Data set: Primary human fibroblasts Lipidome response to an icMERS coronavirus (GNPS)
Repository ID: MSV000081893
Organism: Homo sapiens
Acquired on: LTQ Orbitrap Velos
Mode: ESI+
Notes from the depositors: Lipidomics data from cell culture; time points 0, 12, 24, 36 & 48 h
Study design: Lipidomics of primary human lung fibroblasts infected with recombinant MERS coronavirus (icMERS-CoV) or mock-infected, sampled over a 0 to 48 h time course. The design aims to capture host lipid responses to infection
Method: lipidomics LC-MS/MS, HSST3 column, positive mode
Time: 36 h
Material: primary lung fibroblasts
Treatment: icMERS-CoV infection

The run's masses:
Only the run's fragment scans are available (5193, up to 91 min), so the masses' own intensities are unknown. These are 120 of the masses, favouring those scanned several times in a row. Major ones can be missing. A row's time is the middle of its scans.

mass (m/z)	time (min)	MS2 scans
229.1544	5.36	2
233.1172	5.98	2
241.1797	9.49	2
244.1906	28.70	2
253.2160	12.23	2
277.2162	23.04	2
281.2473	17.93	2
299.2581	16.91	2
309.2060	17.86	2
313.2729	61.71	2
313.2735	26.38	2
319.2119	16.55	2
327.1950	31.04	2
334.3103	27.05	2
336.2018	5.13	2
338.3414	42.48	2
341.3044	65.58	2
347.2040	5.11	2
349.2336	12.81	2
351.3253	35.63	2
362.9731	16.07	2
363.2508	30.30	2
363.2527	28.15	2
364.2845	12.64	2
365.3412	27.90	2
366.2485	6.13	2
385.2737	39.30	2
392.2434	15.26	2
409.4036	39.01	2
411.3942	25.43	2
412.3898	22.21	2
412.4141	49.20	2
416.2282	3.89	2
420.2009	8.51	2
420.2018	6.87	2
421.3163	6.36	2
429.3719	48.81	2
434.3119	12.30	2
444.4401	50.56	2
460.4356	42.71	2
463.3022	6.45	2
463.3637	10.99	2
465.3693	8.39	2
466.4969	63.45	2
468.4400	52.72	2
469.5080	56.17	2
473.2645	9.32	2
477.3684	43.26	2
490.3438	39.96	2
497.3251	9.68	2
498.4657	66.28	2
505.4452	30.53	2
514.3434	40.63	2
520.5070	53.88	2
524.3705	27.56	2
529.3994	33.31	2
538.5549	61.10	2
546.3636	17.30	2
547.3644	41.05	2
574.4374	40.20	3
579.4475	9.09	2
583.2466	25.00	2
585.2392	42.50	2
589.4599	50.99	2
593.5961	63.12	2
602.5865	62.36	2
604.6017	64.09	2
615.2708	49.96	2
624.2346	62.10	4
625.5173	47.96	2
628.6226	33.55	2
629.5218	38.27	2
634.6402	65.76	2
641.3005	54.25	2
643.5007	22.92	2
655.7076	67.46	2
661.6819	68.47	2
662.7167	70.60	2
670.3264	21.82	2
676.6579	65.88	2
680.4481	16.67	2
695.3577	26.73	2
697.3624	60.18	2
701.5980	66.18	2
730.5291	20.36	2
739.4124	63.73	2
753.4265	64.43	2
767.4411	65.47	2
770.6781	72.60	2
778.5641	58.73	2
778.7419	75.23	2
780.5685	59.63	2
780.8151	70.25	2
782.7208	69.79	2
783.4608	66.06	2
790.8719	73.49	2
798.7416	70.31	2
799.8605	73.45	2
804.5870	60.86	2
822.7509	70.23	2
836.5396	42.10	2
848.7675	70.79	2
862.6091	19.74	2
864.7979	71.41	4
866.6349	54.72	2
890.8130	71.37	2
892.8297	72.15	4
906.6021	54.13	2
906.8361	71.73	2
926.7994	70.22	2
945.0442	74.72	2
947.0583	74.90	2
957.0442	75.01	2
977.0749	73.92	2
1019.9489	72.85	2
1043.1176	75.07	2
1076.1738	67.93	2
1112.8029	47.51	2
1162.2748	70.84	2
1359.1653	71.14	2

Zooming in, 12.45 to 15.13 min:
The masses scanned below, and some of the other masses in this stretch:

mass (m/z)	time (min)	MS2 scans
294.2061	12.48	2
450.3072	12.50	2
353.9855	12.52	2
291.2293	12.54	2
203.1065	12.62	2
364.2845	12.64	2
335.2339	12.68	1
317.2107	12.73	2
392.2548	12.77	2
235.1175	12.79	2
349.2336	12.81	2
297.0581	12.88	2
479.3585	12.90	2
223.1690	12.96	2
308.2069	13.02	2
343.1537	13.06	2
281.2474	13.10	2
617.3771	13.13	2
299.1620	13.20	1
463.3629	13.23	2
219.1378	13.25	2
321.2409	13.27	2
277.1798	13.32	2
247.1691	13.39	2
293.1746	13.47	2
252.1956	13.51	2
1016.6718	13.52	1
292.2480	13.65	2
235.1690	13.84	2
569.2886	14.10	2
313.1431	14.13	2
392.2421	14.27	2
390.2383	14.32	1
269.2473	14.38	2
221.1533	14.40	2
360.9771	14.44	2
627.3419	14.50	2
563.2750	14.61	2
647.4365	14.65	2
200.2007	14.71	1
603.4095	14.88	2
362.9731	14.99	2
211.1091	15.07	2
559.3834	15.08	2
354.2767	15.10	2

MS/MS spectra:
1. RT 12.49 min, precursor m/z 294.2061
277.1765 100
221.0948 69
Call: Ion formula C17H28NO3+; adduct and structure open. This scan alone may not settle the call.

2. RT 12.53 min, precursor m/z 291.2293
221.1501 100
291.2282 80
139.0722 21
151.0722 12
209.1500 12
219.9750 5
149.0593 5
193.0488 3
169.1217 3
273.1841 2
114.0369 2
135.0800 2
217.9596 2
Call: Ion C17H32NaO2+, likely [M+Na]+ of C17H32O2; structure open. This ion alone may not settle the call.
Fragment ions: m/z 139.0722 C6H12NaO2+; m/z 151.0722 C7H12NaO2+; m/z 209.1500 C11H22NaO2+; m/z 221.1501 C12H22NaO2+; m/z 291.2282 C17H32NaO2+ precursor

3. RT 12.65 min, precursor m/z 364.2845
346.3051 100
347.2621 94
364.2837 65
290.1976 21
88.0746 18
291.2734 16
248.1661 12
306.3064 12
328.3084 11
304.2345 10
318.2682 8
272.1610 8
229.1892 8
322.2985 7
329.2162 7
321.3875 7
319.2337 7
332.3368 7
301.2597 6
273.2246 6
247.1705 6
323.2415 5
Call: Best ion formula, uncertain: C22H38NO3+.

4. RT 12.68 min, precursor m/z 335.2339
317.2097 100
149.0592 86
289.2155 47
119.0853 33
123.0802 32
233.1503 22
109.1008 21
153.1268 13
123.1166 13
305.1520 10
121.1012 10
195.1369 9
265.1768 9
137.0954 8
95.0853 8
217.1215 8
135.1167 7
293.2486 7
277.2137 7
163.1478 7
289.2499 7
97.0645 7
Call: Low-mass fragments fit 163.1478 C12H19+, 135.1167 C10H15+, 123.1166 C9H15+, 121.1012 C9H13+, 119.0853 C9H11+, 109.1008 C8H13+, 95.0853 C7H11+.

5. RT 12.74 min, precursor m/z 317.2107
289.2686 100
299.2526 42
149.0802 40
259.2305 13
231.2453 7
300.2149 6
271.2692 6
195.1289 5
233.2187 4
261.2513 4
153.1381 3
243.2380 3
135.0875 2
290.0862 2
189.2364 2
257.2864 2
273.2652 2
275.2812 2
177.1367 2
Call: Ion formula C20H29O3+; adduct and structure open. This scan alone may not settle the call. Some main peaks are unassigned, so the spectrum may be mixed.

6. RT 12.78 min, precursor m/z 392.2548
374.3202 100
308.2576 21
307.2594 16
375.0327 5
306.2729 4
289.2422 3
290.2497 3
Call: Best ion formula, uncertain: C21H34N3O4+. This scan alone may not settle the call. Some main peaks are unassigned, so the spectrum may be mixed.

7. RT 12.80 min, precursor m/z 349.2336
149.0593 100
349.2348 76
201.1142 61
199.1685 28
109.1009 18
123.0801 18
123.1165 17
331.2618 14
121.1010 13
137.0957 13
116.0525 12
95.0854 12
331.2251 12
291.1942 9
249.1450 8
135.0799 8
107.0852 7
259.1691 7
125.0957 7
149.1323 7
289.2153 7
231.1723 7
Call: Low-mass fragments fit 149.1323 C11H17+, 123.1165 C9H15+, 121.1010 C9H13+, 109.1009 C8H13+, 107.0852 C8H11+, 95.0854 C7H11+.

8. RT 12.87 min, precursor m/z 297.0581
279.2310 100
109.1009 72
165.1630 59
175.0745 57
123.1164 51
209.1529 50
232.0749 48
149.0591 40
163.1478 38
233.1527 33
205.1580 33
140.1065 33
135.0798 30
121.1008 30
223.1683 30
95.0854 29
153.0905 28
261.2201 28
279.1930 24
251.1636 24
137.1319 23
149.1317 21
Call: Low-mass fragments fit 95.0854 C7H11+.

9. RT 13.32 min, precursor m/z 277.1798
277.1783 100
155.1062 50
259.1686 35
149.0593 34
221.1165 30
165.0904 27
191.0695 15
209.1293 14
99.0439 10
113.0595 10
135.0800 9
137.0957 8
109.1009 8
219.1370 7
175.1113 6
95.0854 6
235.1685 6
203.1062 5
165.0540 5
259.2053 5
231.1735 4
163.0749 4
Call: Ion formula C17H25O3+; adduct and structure open.
Fragment ions: m/z 95.0854 C7H11+; m/z 99.0439 C5H7O2+; m/z 109.1009 C8H13+; m/z 113.0595 C6H9O2+; m/z 135.0800 C9H11O+; m/z 137.0957 C9H13O+; m/z 149.0593 C9H9O2+; m/z 155.1062 C9H15O2+; m/z 163.0749 C10H11O2+; m/z 165.0540 C9H9O3+; m/z 165.0904 C10H13O2+; m/z 175.1113 C12H15O+; m/z 191.0695 C11H11O3+; m/z 203.1062 C13H15O2+; m/z 219.1370 C14H19O2+; m/z 221.1165 C13H17O3+; m/z 231.1735 C16H23O+; m/z 235.1685 C15H23O2+; m/z 259.1686 C17H23O2+; m/z 277.1783 C17H25O3+ precursor

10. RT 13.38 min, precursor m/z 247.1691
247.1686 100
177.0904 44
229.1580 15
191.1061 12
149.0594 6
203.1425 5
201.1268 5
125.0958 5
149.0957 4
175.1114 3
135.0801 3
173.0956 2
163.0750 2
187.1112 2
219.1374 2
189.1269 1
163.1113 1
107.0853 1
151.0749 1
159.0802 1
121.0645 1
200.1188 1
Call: Ion formula C16H23O2+; adduct and structure open.
Fragment ions: m/z 125.0958 C8H13O+; m/z 135.0801 C9H11O+; m/z 149.0594 C9H9O2+; m/z 149.0957 C10H13O+; m/z 163.0750 C10H11O2+; m/z 173.0956 C12H13O+; m/z 175.1114 C12H15O+; m/z 177.0904 C11H13O2+; m/z 187.1112 C13H15O+; m/z 191.1061 C12H15O2+; m/z 201.1268 C14H17O+; m/z 203.1425 C14H19O+; m/z 229.1580 C16H21O+; m/z 247.1686 C16H23O2+ precursor

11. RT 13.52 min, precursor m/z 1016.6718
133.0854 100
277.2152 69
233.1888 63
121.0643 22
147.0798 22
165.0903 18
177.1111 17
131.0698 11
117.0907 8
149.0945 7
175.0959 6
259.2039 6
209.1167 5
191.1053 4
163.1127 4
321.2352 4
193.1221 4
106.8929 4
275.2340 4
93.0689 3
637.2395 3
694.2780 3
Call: Ion C50H98NO19+, likely [M+NH4]+ of C50H94O19; structure open.
Fragment ions: m/z 117.0907 C6H13O2+; m/z 121.0643 C8H9O+; m/z 131.0698 C6H11O3+; m/z 133.0854 C6H13O3+; m/z 147.0798 C10H11O+; m/z 149.0945 C10H13O+; m/z 165.0903 C10H13O2+; m/z 175.0959 C8H15O4+; m/z 177.1111 C8H17O4+; m/z 191.1053 C12H15O2+; m/z 209.1167 C12H17O3+; m/z 233.1888 C16H25O+; m/z 259.2039 C18H27O+; m/z 277.2152 C18H29O2+
Structure candidates for C50H94O19 [M+NH4]+, most likely first: CC(C)(C)CC(C)(C)c1ccc(OCCOCCOCCOCCOCCOCCOCCOCCOCCOCCOCCOCCOCCOCCOCCOCCOCCOCCO)cc1, p=0.18; CCCCCCCCc1ccc(OCCOCCOCCOCCOCCOCCOCCOCCOCCOCCOCCOCCOCCOCCOCCOCCOCCOCCO)cc1, p=0.18; other, p=0.64

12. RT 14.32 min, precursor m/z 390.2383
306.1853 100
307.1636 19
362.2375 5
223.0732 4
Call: Candidate ion formulas, none certain: C21H32N3O4+, score 0.21.

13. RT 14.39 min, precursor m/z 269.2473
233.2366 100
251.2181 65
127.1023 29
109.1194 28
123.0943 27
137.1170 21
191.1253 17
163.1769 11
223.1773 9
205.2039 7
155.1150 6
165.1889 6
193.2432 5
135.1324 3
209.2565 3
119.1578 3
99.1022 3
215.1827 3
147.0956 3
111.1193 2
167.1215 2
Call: Best ion formula, uncertain: C17H33O2+. This scan alone may not settle the call. Some main peaks are unassigned, so the spectrum may be mixed.

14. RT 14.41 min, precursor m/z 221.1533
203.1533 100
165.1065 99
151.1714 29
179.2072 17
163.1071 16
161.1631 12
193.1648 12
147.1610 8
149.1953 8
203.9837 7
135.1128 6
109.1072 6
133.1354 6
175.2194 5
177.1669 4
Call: Ion formula C14H21O2+; adduct and structure open. This scan alone may not settle the call. Some main peaks are unassigned, so the spectrum may be mixed.

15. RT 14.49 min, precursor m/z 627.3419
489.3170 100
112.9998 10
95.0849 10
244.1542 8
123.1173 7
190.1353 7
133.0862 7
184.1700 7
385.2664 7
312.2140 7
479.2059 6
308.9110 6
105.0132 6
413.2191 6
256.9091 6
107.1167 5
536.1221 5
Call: Low-mass fragments fit 133.0862 C6H13O3+, 123.1173 C9H15+, 95.0849 C7H11+.

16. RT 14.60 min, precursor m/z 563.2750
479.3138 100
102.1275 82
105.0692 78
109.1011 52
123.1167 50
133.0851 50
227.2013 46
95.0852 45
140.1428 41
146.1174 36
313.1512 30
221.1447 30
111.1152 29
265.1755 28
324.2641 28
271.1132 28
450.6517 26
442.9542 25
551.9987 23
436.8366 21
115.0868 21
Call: Low-mass fragments fit 140.1428 C9H18N+, 123.1167 C9H15+, 115.0868 C5H11N2O+, 109.1011 C8H13+, 105.0692 C8H9+, 102.1275 C6H16N+, 95.0852 C7H11+.

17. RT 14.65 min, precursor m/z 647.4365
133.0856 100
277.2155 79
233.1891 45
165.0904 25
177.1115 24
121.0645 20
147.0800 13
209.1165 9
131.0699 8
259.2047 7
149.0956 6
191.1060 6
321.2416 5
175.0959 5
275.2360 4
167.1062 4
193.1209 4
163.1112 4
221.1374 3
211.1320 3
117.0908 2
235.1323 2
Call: [M+H]+ of C34H62O11; a weak lead is Oxtoxynol-10, CC(C)(C)CC(C)(C)c1ccc(OCCOCCOCCOCCOCCOCCOCCOCCOCCOCCO)cc1 or something close to it.
Fragment ions: m/z 121.0645 C8H9O+; m/z 131.0699 C6H11O3+; m/z 133.0856 C6H13O3+; m/z 147.0800 C10H11O+; m/z 149.0956 C10H13O+; m/z 165.0904 C10H13O2+; m/z 175.0959 C8H15O4+; m/z 177.1115 C8H17O4+; m/z 191.1060 C12H15O2+; m/z 209.1165 C12H17O3+; m/z 233.1891 C16H25O+; m/z 259.2047 C18H27O+; m/z 277.2155 C18H29O2+; m/z 321.2416 C20H33O3+
Structure candidates for C34H62O11 [M+H]+, most likely first: Oxtoxynol-10, CC(C)(C)CC(C)(C)c1ccc(OCCOCCOCCOCCOCCOCCOCCOCCOCCOCCO)cc1, p=0.28; CCCCCCCCc1ccc(OCCOCCOCCOCCOCCOCCOCCOCCOCCOCCO)cc1, p=0.10; CC(C)(C)CC(C)(C)c1ccccc1OCCOCCOCCOCCOCCOCCOCCOCCOCCOCCO, p=0.04; other, p=0.58

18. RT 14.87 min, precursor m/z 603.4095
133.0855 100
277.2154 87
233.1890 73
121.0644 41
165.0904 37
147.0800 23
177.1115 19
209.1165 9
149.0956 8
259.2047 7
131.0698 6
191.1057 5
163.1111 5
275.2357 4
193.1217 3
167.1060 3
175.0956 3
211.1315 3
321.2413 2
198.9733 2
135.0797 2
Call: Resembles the [M+H]+ spectrum of Nonoxynol-9 (CCCCCCCCCc1ccc(OCCOCCOCCOCCOCCOCCOCCOCCOCCO)cc1, m/z 617.4259); the precursor differs by -CH2. 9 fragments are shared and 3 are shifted. Ion C32H59O10+, neutral C32H58O10. Most simply one CH2 fewer (demethylated form or lower homolog), position undetermined. The formula is firmer than the structure.
Fragment ions: m/z 121.0644 C8H9O+; m/z 133.0855 C6H13O3+; m/z 147.0800 C10H11O+; m/z 165.0904 C10H13O2+; m/z 177.1115 C8H17O4+; m/z 209.1165 C12H17O3+; m/z 211.1315 C12H19O3+; m/z 233.1890 C16H25O+; m/z 277.2154 C18H29O2+; m/z 321.2413 C20H33O3+

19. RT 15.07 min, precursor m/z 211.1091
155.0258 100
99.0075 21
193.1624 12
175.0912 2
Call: Best ion formula, uncertain: C8H20O4P+. Some main peaks are unassigned, so the spectrum may be mixed.

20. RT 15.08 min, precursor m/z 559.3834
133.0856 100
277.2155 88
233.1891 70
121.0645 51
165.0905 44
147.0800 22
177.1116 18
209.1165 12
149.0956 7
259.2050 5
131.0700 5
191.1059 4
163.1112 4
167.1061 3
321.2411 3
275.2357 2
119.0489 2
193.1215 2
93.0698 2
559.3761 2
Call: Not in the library, but it fragments like Nonoxynol-9 (CCCCCCCCCc1ccc(OCCOCCOCCOCCOCCOCCOCCOCCOCCO)cc1) offset by -58.0419 = -C3H6O. 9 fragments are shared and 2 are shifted. That gives C30H54O9 ([M+H]+). Treat the relationship as a lead only.
Fragment ions: m/z 121.0645 C8H9O+; m/z 133.0856 C6H13O3+; m/z 147.0800 C10H11O+; m/z 165.0905 C10H13O2+; m/z 177.1116 C8H17O4+; m/z 209.1165 C12H17O3+; m/z 233.1891 C16H25O+; m/z 277.2155 C18H29O2+; m/z 559.3761 C30H55O9+ precursor

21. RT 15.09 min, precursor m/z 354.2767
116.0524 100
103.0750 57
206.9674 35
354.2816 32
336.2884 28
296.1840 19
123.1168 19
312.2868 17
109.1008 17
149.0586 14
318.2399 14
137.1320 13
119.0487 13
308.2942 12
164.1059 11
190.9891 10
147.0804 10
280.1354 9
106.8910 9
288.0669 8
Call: Low-mass fragments fit 137.1320 C10H17+, 123.1168 C9H15+, 109.1008 C8H13+.

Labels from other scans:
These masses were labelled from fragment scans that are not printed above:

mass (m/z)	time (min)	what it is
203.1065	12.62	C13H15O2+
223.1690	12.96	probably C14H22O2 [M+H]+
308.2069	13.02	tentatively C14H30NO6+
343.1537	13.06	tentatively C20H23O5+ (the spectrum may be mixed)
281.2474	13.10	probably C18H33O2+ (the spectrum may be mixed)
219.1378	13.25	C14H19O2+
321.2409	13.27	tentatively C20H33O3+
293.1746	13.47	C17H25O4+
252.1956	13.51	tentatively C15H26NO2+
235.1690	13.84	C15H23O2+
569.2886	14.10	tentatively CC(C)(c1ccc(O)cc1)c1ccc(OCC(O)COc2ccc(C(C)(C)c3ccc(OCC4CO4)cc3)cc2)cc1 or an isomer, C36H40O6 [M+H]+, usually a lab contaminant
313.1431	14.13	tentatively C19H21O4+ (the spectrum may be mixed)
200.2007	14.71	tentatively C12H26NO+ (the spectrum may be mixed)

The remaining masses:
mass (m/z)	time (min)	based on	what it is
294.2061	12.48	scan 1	probably C17H28NO3+
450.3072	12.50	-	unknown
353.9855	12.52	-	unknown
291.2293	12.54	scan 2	probably C17H32O2 [M+Na]+
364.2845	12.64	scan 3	tentatively C22H38NO3+
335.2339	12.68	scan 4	unknown
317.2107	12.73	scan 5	probably C20H29O3+ (the spectrum may be mixed)
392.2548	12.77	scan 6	tentatively C21H34N3O4+ (the spectrum may be mixed)
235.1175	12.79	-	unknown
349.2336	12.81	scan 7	unknown
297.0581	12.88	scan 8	unknown
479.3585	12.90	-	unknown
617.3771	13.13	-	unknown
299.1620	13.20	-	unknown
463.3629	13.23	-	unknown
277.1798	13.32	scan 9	C17H25O3+
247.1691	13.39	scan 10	C16H23O2+
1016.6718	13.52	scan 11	probably C50H94O19 [M+NH4]+
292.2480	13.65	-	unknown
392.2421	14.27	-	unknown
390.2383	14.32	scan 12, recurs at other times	unknown (perhaps background, or a peak's tail)
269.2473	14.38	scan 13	tentatively C17H33O2+ (the spectrum may be mixed)
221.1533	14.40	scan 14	probably C14H21O2+ (the spectrum may be mixed)
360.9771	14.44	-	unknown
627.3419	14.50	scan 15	unknown
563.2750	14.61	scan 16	unknown
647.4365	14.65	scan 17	tentatively Oxtoxynol-10 or an isomer, C34H62O11 [M+H]+, usually a lab contaminant
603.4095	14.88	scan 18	probably C32H58O10 [M+H]+
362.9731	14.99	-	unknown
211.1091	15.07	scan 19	tentatively C8H20O4P+ (the spectrum may be mixed)
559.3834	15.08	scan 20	probably C30H54O9 [M+H]+
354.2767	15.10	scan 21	unknown